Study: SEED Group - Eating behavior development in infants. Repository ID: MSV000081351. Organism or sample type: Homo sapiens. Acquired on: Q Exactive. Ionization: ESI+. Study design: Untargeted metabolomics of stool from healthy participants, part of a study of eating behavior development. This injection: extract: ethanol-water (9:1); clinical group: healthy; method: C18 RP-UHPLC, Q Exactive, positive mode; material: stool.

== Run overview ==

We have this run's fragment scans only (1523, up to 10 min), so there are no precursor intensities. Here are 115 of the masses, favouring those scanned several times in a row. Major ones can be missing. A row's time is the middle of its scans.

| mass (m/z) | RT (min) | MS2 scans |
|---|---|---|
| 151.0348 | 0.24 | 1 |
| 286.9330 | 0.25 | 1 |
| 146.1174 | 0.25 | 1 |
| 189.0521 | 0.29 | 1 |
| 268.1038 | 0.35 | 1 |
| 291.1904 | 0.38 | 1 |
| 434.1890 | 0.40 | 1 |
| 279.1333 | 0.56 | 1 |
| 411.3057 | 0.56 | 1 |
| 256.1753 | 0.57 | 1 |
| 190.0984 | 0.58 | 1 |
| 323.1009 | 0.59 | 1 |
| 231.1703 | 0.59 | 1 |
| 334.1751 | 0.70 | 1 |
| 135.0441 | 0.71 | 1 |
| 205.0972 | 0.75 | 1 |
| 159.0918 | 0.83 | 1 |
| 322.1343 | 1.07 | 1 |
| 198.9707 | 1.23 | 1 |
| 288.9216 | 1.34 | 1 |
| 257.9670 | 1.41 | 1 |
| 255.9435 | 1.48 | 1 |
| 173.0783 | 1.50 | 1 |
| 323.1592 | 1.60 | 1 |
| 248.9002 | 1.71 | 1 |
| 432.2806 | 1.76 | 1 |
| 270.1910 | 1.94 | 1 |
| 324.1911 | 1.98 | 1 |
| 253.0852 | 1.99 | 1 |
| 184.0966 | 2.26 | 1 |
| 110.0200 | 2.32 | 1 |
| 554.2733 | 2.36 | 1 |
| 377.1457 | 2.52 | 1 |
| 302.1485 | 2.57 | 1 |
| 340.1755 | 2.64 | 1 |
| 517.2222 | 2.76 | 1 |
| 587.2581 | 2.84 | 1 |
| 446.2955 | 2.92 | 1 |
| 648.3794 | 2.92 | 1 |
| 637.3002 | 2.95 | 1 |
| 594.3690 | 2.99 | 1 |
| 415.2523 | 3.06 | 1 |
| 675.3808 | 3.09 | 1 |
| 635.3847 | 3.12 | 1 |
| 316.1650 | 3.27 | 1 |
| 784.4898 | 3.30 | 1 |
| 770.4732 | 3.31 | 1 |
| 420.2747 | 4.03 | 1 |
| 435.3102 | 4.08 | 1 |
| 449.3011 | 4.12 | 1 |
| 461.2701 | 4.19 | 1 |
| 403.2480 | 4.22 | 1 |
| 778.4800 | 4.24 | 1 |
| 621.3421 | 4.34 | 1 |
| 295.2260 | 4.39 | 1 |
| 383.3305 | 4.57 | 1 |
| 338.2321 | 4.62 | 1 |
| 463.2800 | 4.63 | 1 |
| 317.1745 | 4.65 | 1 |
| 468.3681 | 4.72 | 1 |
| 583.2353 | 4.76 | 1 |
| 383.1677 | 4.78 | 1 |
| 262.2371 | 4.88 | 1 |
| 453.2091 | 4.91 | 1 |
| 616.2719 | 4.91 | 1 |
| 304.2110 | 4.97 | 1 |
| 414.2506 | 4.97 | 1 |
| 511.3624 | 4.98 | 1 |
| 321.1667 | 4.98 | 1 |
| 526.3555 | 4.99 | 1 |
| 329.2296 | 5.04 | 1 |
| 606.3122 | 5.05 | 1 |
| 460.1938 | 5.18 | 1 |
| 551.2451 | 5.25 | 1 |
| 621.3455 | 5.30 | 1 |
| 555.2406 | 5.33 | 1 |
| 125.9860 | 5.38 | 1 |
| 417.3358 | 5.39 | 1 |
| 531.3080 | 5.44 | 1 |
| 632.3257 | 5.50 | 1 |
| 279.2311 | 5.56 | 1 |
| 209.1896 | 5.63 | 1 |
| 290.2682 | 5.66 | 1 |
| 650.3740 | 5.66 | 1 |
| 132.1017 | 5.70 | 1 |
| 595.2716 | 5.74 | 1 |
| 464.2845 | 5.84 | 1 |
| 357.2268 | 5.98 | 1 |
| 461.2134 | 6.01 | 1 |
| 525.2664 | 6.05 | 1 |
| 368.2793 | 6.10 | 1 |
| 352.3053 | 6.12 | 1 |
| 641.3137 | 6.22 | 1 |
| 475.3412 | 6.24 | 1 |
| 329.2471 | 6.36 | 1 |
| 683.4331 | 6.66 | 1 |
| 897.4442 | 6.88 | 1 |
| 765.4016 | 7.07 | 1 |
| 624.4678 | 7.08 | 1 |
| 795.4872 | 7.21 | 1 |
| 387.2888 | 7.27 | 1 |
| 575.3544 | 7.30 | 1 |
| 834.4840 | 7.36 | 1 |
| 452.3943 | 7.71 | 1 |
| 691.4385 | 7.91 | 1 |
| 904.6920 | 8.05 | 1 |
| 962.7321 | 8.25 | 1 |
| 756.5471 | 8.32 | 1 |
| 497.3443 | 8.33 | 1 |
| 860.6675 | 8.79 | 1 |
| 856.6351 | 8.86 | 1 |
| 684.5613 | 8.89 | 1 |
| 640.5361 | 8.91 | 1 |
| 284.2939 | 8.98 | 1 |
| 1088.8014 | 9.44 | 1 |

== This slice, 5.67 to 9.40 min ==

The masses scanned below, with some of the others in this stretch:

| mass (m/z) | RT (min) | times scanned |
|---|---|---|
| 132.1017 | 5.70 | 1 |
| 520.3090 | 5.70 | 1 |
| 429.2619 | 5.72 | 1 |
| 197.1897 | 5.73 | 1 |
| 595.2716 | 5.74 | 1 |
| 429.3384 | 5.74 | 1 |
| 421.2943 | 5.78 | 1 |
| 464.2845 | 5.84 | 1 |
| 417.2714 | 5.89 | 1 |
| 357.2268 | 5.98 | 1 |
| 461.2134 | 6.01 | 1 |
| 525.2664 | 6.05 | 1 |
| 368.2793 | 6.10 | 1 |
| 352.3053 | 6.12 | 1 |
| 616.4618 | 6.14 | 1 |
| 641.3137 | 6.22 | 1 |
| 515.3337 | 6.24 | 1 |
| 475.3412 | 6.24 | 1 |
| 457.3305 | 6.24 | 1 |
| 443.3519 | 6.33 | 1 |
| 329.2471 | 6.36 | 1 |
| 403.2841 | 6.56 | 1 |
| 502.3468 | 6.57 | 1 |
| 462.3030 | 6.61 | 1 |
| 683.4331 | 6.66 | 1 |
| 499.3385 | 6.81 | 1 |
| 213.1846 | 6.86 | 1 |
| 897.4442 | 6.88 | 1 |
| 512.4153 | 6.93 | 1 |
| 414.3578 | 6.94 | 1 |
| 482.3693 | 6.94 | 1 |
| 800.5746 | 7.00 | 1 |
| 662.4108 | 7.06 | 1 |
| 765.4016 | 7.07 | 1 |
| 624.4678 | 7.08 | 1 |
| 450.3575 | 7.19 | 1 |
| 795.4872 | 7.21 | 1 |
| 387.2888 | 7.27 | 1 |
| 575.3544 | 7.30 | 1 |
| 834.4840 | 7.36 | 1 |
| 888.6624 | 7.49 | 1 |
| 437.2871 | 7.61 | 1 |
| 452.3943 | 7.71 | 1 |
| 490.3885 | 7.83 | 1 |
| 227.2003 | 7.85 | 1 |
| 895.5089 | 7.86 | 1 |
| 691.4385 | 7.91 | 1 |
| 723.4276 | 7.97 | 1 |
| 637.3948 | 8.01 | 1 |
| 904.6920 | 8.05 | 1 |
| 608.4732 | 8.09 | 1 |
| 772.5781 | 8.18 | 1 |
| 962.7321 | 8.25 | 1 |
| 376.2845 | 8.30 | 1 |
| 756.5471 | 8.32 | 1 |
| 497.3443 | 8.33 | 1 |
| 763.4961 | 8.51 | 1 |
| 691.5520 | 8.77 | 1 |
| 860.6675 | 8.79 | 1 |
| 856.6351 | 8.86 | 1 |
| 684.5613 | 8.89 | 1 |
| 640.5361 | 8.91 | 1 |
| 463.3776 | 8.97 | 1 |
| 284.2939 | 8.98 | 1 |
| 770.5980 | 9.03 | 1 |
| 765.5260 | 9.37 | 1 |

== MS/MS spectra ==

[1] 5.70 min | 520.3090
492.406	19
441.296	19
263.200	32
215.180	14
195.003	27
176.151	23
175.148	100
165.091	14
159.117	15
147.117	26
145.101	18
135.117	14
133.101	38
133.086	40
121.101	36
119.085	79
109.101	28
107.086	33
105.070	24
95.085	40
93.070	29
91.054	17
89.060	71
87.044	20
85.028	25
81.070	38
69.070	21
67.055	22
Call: Ion formula C23H47NNaO10+; adduct and structure open. Another ion of the same compound would help confirm this. (p = 0.91).
Assigned peaks: 67.055 C5H7+ | 69.070 C5H9+ | 81.070 C6H9+ | 85.028 C4H5O2+ | 87.044 C4H7O2+ | 89.060 C4H9O2+ | 91.054 C7H7+ | 93.070 C7H9+ | 95.085 C7H11+ | 105.070 C8H9+ | 107.086 C8H11+ | 109.101 C8H13+ | 119.085 C9H11+ | 121.101 C9H13+ | 135.117 C10H15+ | 145.101 C11H13+ | 147.117 C11H15+ | 159.117 C12H15+ | 165.091 C10H13O2+ | 175.148 C13H19+ | 215.180 C16H23+ | 263.200 C17H27O2+

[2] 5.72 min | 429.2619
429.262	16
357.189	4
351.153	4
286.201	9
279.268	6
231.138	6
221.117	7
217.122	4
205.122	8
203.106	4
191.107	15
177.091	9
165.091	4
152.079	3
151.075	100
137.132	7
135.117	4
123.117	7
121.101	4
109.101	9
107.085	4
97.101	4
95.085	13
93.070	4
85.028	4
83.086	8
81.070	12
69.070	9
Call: Ion formula C24H38NaO5+; adduct and structure open. Another ion of the same compound would help confirm this. (p = 0.92).
Assigned peaks: 69.070 C5H9+ | 81.070 C6H9+ | 83.086 C6H11+ | 95.085 C7H11+ | 97.101 C7H13+ | 109.101 C8H13+ | 123.117 C9H15+ | 137.132 C10H17+ | 151.075 C9H11O2+ | 177.091 C11H13O2+ | 191.107 C12H15O2+ | 203.106 C13H15O2+ | 205.122 C13H17O2+ | 217.122 C14H17O2+ | 221.117 C13H17O3+ | 231.138 C15H19O2+ | 279.268 C19H35O+ | 429.262 C24H38NaO5+ (precursor)

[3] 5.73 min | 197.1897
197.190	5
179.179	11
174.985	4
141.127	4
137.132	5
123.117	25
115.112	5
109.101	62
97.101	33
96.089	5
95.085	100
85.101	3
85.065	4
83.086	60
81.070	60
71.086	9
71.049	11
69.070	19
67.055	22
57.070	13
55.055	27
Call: Ion formula C13H25O+; adduct and structure open. (p = 0.92).
Assigned peaks: 55.055 C4H7+ | 57.070 C4H9+ | 67.055 C5H7+ | 69.070 C5H9+ | 71.049 C4H7O+ | 71.086 C5H11+ | 81.070 C6H9+ | 83.086 C6H11+ | 85.065 C5H9O+ | 95.085 C7H11+ | 97.101 C7H13+ | 109.101 C8H13+ (loss of C5H12O) | 115.112 C7H15O+ (loss of C6H10) | 123.117 C9H15+ (loss of C4H10O) | 137.132 C10H17+ (loss of C3H8O) | 179.179 C13H23+ (loss of H2O) | 197.190 C13H25O+ (precursor)

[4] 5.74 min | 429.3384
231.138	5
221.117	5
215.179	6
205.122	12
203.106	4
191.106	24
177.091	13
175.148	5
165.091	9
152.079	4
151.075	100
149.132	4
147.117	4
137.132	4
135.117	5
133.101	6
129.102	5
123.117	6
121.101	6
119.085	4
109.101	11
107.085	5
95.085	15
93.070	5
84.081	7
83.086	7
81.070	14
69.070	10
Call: Ion formula C28H45O3+; adduct and structure open. (p = 0.99).
Assigned peaks: 69.070 C5H9+ | 81.070 C6H9+ | 83.086 C6H11+ | 93.070 C7H9+ | 95.085 C7H11+ | 107.085 C8H11+ | 109.101 C8H13+ | 119.085 C9H11+ | 121.101 C9H13+ | 123.117 C9H15+ | 135.117 C10H15+ | 137.132 C10H17+ | 147.117 C11H15+ | 149.132 C11H17+ | 151.075 C9H11O2+ | 165.091 C10H13O2+ | 175.148 C13H19+ | 177.091 C11H13O2+ | 191.106 C12H15O2+ | 203.106 C13H15O2+ | 205.122 C13H17O2+ | 215.179 C16H23+ | 221.117 C13H17O3+ | 231.138 C15H19O2+
Structure candidates, most likely first: 13'-Carboxy-gamma-tocopherol, Cc1c(O)cc2c(c1C)OC(C)(CCCC(C)CCCC(C)CCCC(C)C(=O)O)CC2 as [M+H-H2O]+: 14% | CC(C)=CCCC(C)=CCCC(C)=CCCC(C)(O)CCc1cc(O)c(C)c(C)c1O as [M+H]+: 5% | CC(C)=CCCC(C)=CCCC(C)=CCCC(C)(O)CCc1c(C)c(O)cc(C)c1O as [M+H]+: 4% | not listed: 77%

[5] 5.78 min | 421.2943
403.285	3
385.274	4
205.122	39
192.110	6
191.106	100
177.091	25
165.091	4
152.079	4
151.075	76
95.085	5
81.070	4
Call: Ion formula C25H41O5+; adduct and structure open. (p = 0.92).
Assigned peaks: 95.085 C7H11+ | 151.075 C9H11O2+ | 177.091 C11H13O2+ | 191.106 C12H15O2+ | 205.122 C13H17O2+

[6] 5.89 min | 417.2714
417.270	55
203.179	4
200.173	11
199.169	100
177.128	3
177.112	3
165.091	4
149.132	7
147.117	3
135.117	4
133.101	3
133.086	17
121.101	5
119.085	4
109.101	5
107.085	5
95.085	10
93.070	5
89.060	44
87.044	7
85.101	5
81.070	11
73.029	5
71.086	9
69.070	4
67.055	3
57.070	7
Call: Fragments with one fitting formula: 149.132 C11H17+, 121.101 C9H13+, 95.085 C7H11+, 89.060 C4H9O2+, 87.044 C4H7O2+, 81.070 C6H9+, 73.029 C3H5O2+, 71.086 C5H11+, 57.070 C4H9+. Often a marker: 89.060 (polyethylene glycol unit); isomers are possible. Formula: undetermined. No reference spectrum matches.

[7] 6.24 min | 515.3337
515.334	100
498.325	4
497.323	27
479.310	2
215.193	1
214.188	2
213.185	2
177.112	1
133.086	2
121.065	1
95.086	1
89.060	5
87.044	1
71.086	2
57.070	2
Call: Likely formula C29H48O6 ([M+Na]+, ion C29H48NaO6+). (p = 0.94).
Assigned peaks: 57.070 C4H9+ | 71.086 C5H11+ | 87.044 C4H7O2+ | 213.185 C13H25O2+ | 497.323 C29H46NaO5+ (loss of H2O) | 515.334 C29H48NaO6+ (precursor)

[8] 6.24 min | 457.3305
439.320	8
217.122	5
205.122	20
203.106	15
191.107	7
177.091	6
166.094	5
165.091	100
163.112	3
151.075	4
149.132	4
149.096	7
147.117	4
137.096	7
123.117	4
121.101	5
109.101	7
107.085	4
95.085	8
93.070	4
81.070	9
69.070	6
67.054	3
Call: Ion formula C29H45O4+; adduct and structure open. (p = 1.00). Class: Prenol lipids.
Assigned peaks: 69.070 C5H9+ | 81.070 C6H9+ | 95.085 C7H11+ | 107.085 C8H11+ | 109.101 C8H13+ | 121.101 C9H13+ | 137.096 C9H13O+ | 149.096 C10H13O+ | 149.132 C11H17+ | 165.091 C10H13O2+ | 177.091 C11H13O2+ | 191.107 C12H15O2+ | 203.106 C13H15O2+ | 205.122 C13H17O2+ | 217.122 C14H17O2+ | 439.320 C29H43O3+ (loss of H2O)

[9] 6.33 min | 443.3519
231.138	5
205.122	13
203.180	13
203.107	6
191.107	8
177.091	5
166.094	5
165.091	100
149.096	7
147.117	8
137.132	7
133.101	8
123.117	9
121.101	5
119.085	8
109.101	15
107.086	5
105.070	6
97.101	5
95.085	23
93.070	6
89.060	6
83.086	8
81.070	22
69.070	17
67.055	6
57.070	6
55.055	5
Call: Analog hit: ergocalciferol | C=C1CCC(O)CC1=CC=C1CCCC2(C)C1CCC2C(C)C=CC(C)C(C)C | [M+H]+ | delta +46.0055 | +CH2O2. 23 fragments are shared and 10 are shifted. Likely C29H46O3, observed as [M+H]+. The formula is firmer than the structure.
Assigned peaks: 55.055 C4H7+ | 57.070 C4H9+ | 67.055 C5H7+ | 69.070 C5H9+ | 81.070 C6H9+ | 83.086 C6H11+ | 93.070 C7H9+ | 95.085 C7H11+ | 97.101 C7H13+ | 105.070 C8H9+ | 107.086 C8H11+ | 109.101 C8H13+ | 119.085 C9H11+ | 121.101 C9H13+ | 123.117 C9H15+ | 147.117 C11H15+ | 165.091 C10H13O2+ | 177.091 C11H13O2+ | 191.107 C12H15O2+ | 203.107 C13H15O2+ | 205.122 C13H17O2+ | 231.138 C15H19O2+

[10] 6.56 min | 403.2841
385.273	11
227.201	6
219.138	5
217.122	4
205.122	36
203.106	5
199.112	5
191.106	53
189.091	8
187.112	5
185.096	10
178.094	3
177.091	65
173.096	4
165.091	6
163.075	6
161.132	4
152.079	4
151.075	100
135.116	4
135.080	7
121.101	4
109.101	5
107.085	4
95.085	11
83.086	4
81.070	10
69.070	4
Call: Ion formula C25H39O4+; adduct and structure open. (p = 0.99). Class: Prenol lipids.
Assigned peaks: 69.070 C5H9+ | 81.070 C6H9+ | 83.086 C6H11+ | 95.085 C7H11+ | 109.101 C8H13+ | 121.101 C9H13+ | 135.080 C9H11O+ | 151.075 C9H11O2+ | 163.075 C10H11O2+ | 165.091 C10H13O2+ | 177.091 C11H13O2+ | 185.096 C13H13O+ | 187.112 C13H15O+ | 189.091 C12H13O2+ | 191.106 C12H15O2+ | 199.112 C14H15O+ | 203.106 C13H15O2+ | 205.122 C13H17O2+ | 219.138 C14H19O2+ | 227.201 C14H27O2+ | 385.273 C25H37O3+ (loss of H2O)

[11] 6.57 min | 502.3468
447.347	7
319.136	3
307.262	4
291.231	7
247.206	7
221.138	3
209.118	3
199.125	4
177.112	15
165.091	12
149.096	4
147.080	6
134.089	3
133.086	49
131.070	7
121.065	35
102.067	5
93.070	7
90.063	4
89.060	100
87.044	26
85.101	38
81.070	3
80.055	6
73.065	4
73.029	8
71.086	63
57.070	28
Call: Fragments with one fitting formula: 131.070 C6H11O3+, 121.065 C8H9O+, 93.070 C7H9+, 89.060 C4H9O2+, 87.044 C4H7O2+, 85.101 C6H13+, 73.029 C3H5O2+, 71.086 C5H11+, 57.070 C4H9+. Often a marker: 89.060 (polyethylene glycol unit); isomers are possible. Formula: undetermined. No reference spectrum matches.

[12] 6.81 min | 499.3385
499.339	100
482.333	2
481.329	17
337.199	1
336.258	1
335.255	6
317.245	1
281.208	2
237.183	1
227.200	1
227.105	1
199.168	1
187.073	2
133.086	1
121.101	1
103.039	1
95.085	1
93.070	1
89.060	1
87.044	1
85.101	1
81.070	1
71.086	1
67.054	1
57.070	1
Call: Likely formula C29H48O5 ([M+Na]+, ion C29H48NaO5+). (p = 0.96). Class: Prenol lipids.
Assigned peaks: 57.070 C4H9+ | 71.086 C5H11+ | 81.070 C6H9+ | 87.044 C4H7O2+ | 93.070 C7H9+ | 95.085 C7H11+ | 103.039 C4H7O3+ | 187.073 C10H12NaO2+ | 237.183 C13H26NaO2+ | 281.208 C15H30NaO3+ | 317.245 C19H34NaO2+ | 335.255 C19H36NaO3+ | 337.199 C17H30NaO5+ | 481.329 C29H46NaO4+ (loss of H2O) | 499.339 C29H48NaO5+ (precursor)
Structure candidates for C29H48O5 [M+Na]+, most likely first: CC1=C(C)C(=O)C(CCC(C)(O)CCCC(C)CCCC(C)CCCC(C)C(=O)O)=C(C)C1=O: 21% | Cc1c(C)c2c(c(C)c1O)CCC(C)(CCCC(C)CCCC(C)(O)CCCC(C)C(=O)O)O2 (in silico): 9% | not listed: 70%

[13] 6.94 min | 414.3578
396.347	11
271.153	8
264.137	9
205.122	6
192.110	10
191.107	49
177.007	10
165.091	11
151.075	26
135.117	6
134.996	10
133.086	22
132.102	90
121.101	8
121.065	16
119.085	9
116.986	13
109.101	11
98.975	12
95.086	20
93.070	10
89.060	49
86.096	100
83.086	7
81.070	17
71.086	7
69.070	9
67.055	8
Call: Ion formula C24H48NO4+; adduct and structure open. (p = 1.00).
Assigned peaks: 67.055 C5H7+ | 69.070 C5H9+ | 71.086 C5H11+ | 81.070 C6H9+ | 83.086 C6H11+ | 86.096 C5H12N+ | 93.070 C7H9+ | 95.086 C7H11+ | 109.101 C8H13+ | 119.085 C9H11+ | 121.065 C8H9O+ | 121.101 C9H13+ | 132.102 C6H14NO2+ | 135.117 C10H15+ | 151.075 C9H11O2+ | 165.091 C10H13O2+ | 191.107 C12H15O2+ | 205.122 C13H17O2+ | 396.347 C24H46NO3+ (loss of H2O)

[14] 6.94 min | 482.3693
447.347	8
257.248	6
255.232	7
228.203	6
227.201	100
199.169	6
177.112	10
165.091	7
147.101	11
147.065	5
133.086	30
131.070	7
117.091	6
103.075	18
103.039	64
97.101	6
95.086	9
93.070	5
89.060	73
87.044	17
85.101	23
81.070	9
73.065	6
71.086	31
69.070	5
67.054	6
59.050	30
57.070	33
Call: Likely formula C24H48O8 ([M+NH4]+, ion C24H52NO8+). (p = 0.94).
Assigned peaks: 57.070 C4H9+ | 59.050 C3H7O+ | 67.054 C5H7+ | 69.070 C5H9+ | 71.086 C5H11+ | 73.065 C4H9O+ | 81.070 C6H9+ | 85.101 C6H13+ | 87.044 C4H7O2+ | 89.060 C4H9O2+ | 93.070 C7H9+ | 95.086 C7H11+ | 97.101 C7H13+ | 103.039 C4H7O3+ | 103.075 C5H11O2+ | 117.091 C6H13O2+ | 131.070 C6H11O3+ | 147.065 C6H11O4+ | 147.101 C7H15O3+ | 165.091 C10H13O2+ | 177.112 C8H17O4+ | 199.169 C12H23O2+ | 227.201 C14H27O2+ | 255.232 C16H31O2+ | 257.248 C16H33O2+
Structure candidates for C24H48O8 [M+NH4]+, most likely first: 3,6,9,12,15,18-Hexaoxatriacontanoic acid, CCCCCCCCCCCCOCCOCCOCCOCCOCCOCC(=O)O: 24% | CCCCCCCCOCCOCCOCCOCCOCCOCC(=O)OC(C)(C)C: 7% | not listed: 69%

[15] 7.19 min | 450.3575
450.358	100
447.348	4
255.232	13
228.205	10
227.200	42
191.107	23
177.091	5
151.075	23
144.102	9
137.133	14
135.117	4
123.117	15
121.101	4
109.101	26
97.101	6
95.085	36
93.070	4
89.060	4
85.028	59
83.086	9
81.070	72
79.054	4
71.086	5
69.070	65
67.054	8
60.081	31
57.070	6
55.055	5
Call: Ion formula C27H48NO4+; adduct and structure open. (p = 0.99).
Assigned peaks: 55.055 C4H7+ | 57.070 C4H9+ | 60.081 C3H10N+ | 67.054 C5H7+ | 69.070 C5H9+ | 71.086 C5H11+ | 79.054 C6H7+ | 81.070 C6H9+ | 83.086 C6H11+ | 85.028 C4H5O2+ | 93.070 C7H9+ | 95.085 C7H11+ | 97.101 C7H13+ | 109.101 C8H13+ | 121.101 C9H13+ | 123.117 C9H15+ | 135.117 C10H15+ | 137.133 C10H17+ | 144.102 C7H14NO2+ | 151.075 C9H11O2+ | 177.091 C11H13O2+ | 191.107 C12H15O2+ | 227.200 C14H27O2+ | 255.232 C16H31O2+ | 450.358 C27H48NO4+ (precursor)

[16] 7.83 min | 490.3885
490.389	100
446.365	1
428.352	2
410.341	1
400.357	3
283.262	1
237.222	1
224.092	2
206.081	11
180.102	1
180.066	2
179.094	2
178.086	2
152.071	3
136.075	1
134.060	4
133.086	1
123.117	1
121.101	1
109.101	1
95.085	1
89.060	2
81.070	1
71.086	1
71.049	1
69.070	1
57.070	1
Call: Ion formula C30H52NO4+; adduct and structure open. (p = 0.98).
Assigned peaks: 57.070 C4H9+ | 69.070 C5H9+ | 71.049 C4H7O+ | 71.086 C5H11+ | 81.070 C6H9+ | 95.085 C7H11+ | 109.101 C8H13+ | 121.101 C9H13+ | 123.117 C9H15+ | 134.060 C8H8NO+ | 136.075 C8H10NO+ | 152.071 C8H10NO2+ | 178.086 C10H12NO2+ | 179.094 C10H13NO2+• | 180.066 C9H10NO3+ | 180.102 C10H14NO2+ | 206.081 C11H12NO3+ | 224.092 C11H14NO4+ | 237.222 C16H29O+ | 283.262 C18H35O2+ | 400.357 C27H46NO+ (loss of C3H6O3) | 410.341 C28H44NO+ | 428.352 C28H46NO2+ (loss of C2H6O2) | 490.389 C30H52NO4+ (precursor)

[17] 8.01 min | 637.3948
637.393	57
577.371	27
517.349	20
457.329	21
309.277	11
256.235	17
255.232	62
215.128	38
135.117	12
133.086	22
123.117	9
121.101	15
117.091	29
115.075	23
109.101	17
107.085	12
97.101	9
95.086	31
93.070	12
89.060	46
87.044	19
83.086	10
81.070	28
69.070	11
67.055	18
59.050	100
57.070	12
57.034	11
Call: Candidate ion formulas, none certain: C35H57O10+ 0.69. The first would be C35H56O10 as [M+H]+. Under C35H57O10+: peaks explained: 577.371 C33H53O8+, 457.329 C29H45O4+, 309.277 C20H37O2+, 255.232 C16H31O2+, 215.128 C11H19O4+, 135.117 C10H15+, 123.117 C9H15+, 121.101 C9H13+, 117.091 C6H13O2+, 115.075 C6H11O2+, 109.101 C8H13+, 107.085 C8H11+, 97.101 C7H13+, 95.086 C7H11+, 93.070 C7H9+, 87.044 C4H7O2+, 83.086 C6H11+, 81.070 C6H9+, 69.070 C5H9+, 67.055 C5H7+, 59.050 C3H7O+, 57.070 C4H9+, 57.034 C3H5O+. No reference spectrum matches.

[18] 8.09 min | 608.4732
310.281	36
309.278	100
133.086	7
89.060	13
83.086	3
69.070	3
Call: Likely formula C32H62O9 ([M+NH4]+, ion C32H66NO9+). (p = 1.00). Class: Fatty Acyls.
Assigned peaks: 309.278 C20H37O2+
Structure candidates for C32H62O9 [M+NH4]+, most likely first: CCCCCCCCC=CCCCCCCCC(=O)OCCOCCOCCOCCOCCOCCOCCO (in silico): 17% | not listed: 83%

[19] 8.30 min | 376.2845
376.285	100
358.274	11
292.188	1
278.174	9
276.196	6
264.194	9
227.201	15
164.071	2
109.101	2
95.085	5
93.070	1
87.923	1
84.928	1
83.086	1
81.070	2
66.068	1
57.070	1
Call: Ion formula C23H38NO3+; adduct and structure open. (p = 0.97).
Assigned peaks: 57.070 C4H9+ | 81.070 C6H9+ | 83.086 C6H11+ | 93.070 C7H9+ | 95.085 C7H11+ | 109.101 C8H13+ | 164.071 C9H10NO2+ | 227.201 C14H27O2+ | 276.196 C17H26NO2+ | 278.174 C16H24NO3+ (loss of C7H14) | 358.274 C23H36NO2+ (loss of H2O) | 376.285 C23H38NO3+ (precursor)

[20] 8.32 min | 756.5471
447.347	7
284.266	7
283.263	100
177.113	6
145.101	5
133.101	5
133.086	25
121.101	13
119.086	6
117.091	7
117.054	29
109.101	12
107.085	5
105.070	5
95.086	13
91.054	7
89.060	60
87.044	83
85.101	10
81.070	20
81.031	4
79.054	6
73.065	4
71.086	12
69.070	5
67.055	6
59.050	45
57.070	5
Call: Likely formula C38H74O13 ([M+NH4]+, ion C38H78NO13+). (p = 0.95).
Assigned peaks: 57.070 C4H9+ | 59.050 C3H7O+ | 67.055 C5H7+ | 69.070 C5H9+ | 71.086 C5H11+ | 73.065 C4H9O+ | 79.054 C6H7+ | 81.070 C6H9+ | 85.101 C6H13+ | 87.044 C4H7O2+ | 89.060 C4H9O2+ | 91.054 C7H7+ | 95.086 C7H11+ | 105.070 C8H9+ | 107.085 C8H11+ | 109.101 C8H13+ | 117.054 C5H9O3+ | 117.091 C6H13O2+ | 119.086 C9H11+ | 121.101 C9H13+ | 145.101 C11H13+ | 177.113 C8H17O4+ | 283.263 C18H35O2+
Structure candidates for C38H74O13 [M+NH4]+, most likely first: CCCCCCCCCCCCCCCC(=O)OCCOCCOCCOCCOCCOCCOCCOCCOCCOCCC(=O)OC: 43% | CCCCCCCCCCCCCCCC(=O)OCCOCCOCCOCCOCCOCCOCCOCCOCCOCCOC(C)=O: 12% | not listed: 45%

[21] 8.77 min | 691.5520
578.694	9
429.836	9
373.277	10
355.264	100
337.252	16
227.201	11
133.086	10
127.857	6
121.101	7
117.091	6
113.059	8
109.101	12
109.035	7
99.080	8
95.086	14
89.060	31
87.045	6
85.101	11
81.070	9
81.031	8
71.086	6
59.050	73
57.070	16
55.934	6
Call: Fragments with one fitting formula: 121.101 C9H13+, 117.091 C6H13O2+, 113.059 C6H9O2+, 109.101 C8H13+, 99.080 C6H11O+, 95.086 C7H11+, 89.060 C4H9O2+, 87.045 C4H7O2+, 85.101 C6H13+, 81.070 C6H9+, 71.086 C5H11+, 59.050 C3H7O+, 57.070 C4H9+. Often a marker: 89.060 (polyethylene glycol unit); isomers are possible. Candidate ion formulas, none certain: C42H75O7+ 0.31. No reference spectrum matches.

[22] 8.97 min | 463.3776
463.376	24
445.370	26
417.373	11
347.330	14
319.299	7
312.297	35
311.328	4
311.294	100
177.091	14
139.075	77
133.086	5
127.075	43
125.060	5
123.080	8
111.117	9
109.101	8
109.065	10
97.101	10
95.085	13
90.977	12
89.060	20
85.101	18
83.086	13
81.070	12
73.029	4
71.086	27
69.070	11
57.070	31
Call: Ion formula probably C29H51O4+. (p = 0.85).
Assigned peaks: 57.070 C4H9+ | 69.070 C5H9+ | 71.086 C5H11+ | 73.029 C3H5O2+ | 81.070 C6H9+ | 83.086 C6H11+ | 85.101 C6H13+ | 95.085 C7H11+ | 97.101 C7H13+ | 109.065 C7H9O+ | 109.101 C8H13+ | 111.117 C8H15+ | 123.080 C8H11O+ | 125.060 C7H9O2+ | 127.075 C7H11O2+ | 139.075 C8H11O2+ | 177.091 C11H13O2+ | 311.294 C20H39O2+ | 319.299 C22H39O+ | 347.330 C24H43O+ | 417.373 C28H49O2+ (loss of CH2O2) | 463.376 C29H51O4+ (precursor)

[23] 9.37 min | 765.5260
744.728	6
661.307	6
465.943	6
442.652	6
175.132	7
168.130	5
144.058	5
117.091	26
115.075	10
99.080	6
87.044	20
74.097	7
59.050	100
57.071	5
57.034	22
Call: Fragments with one fitting formula: 117.091 C6H13O2+, 115.075 C6H11O2+, 87.044 C4H7O2+, 74.097 C4H12N+, 59.050 C3H7O+, 57.034 C3H5O+. Formula: undetermined. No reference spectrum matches.

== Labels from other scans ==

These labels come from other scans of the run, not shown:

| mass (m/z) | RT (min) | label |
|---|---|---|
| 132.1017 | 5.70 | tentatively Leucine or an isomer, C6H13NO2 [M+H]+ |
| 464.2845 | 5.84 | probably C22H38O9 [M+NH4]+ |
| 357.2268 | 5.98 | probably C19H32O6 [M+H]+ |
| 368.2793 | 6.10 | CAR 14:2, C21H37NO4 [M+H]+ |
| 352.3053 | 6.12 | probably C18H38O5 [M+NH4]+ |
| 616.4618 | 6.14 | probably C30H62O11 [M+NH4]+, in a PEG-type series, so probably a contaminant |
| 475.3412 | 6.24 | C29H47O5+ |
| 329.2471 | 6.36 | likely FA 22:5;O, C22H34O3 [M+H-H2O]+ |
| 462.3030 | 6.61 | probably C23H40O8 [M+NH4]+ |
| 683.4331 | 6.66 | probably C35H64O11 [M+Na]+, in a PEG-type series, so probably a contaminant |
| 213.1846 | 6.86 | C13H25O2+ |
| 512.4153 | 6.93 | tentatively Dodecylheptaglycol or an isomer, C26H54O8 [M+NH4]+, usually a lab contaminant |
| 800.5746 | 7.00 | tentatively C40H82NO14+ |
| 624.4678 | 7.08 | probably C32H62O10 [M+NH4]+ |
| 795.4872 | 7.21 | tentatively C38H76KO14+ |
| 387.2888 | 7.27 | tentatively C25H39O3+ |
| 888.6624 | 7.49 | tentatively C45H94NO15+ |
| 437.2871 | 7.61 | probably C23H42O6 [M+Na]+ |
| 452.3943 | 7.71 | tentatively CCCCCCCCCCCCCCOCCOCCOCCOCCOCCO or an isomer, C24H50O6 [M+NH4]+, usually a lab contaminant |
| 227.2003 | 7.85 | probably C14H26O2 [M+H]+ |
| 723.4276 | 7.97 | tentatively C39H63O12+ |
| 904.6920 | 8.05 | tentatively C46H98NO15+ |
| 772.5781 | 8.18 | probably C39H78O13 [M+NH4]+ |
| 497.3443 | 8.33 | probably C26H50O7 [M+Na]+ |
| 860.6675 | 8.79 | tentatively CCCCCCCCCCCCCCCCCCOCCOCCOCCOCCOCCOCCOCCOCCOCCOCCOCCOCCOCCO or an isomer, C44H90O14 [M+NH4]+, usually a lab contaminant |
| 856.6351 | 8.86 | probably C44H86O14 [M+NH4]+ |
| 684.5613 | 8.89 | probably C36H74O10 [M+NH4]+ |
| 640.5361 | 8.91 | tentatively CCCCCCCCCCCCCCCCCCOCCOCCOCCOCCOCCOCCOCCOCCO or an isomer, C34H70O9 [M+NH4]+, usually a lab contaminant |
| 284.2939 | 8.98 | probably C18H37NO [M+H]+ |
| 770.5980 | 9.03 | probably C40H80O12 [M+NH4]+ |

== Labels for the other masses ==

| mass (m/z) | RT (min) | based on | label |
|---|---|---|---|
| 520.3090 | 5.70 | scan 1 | probably C23H47NNaO10+ |
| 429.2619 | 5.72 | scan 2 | probably C24H38NaO5+ |
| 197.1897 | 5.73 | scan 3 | C13H25O+ |
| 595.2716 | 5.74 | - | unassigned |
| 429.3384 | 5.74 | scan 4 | C28H45O3+ |
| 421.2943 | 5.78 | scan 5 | C25H41O5+ |
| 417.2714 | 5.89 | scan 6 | unassigned |
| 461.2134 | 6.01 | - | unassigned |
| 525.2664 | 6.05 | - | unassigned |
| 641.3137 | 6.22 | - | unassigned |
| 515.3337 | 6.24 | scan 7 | probably C29H48O6 [M+Na]+ |
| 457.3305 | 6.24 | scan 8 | C29H45O4+ |
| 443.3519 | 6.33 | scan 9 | probably C29H46O3 [M+H]+ |
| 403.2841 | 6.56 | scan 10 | C25H39O4+ |
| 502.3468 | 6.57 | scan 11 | unassigned |
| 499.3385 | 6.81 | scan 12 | probably C29H48O5 [M+Na]+ |
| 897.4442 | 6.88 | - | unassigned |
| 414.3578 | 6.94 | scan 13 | C24H48NO4+ |
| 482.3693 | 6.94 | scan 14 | probably C24H48O8 [M+NH4]+ |
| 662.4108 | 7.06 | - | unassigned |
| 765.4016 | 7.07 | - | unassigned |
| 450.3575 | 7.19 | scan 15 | C27H48NO4+ |
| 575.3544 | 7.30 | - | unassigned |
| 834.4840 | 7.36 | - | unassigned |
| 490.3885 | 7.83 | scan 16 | C30H52NO4+ |
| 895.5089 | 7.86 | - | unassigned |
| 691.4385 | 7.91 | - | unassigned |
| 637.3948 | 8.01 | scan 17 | unassigned |
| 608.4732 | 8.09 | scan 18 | probably C32H62O9 [M+NH4]+ |
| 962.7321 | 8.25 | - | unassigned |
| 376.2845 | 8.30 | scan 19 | C23H38NO3+ |
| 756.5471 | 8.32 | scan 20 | probably C38H74O13 [M+NH4]+ |
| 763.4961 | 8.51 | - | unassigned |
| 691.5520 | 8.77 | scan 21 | unassigned |
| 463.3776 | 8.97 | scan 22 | tentatively C29H51O4+ |
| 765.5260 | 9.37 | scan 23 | unassigned |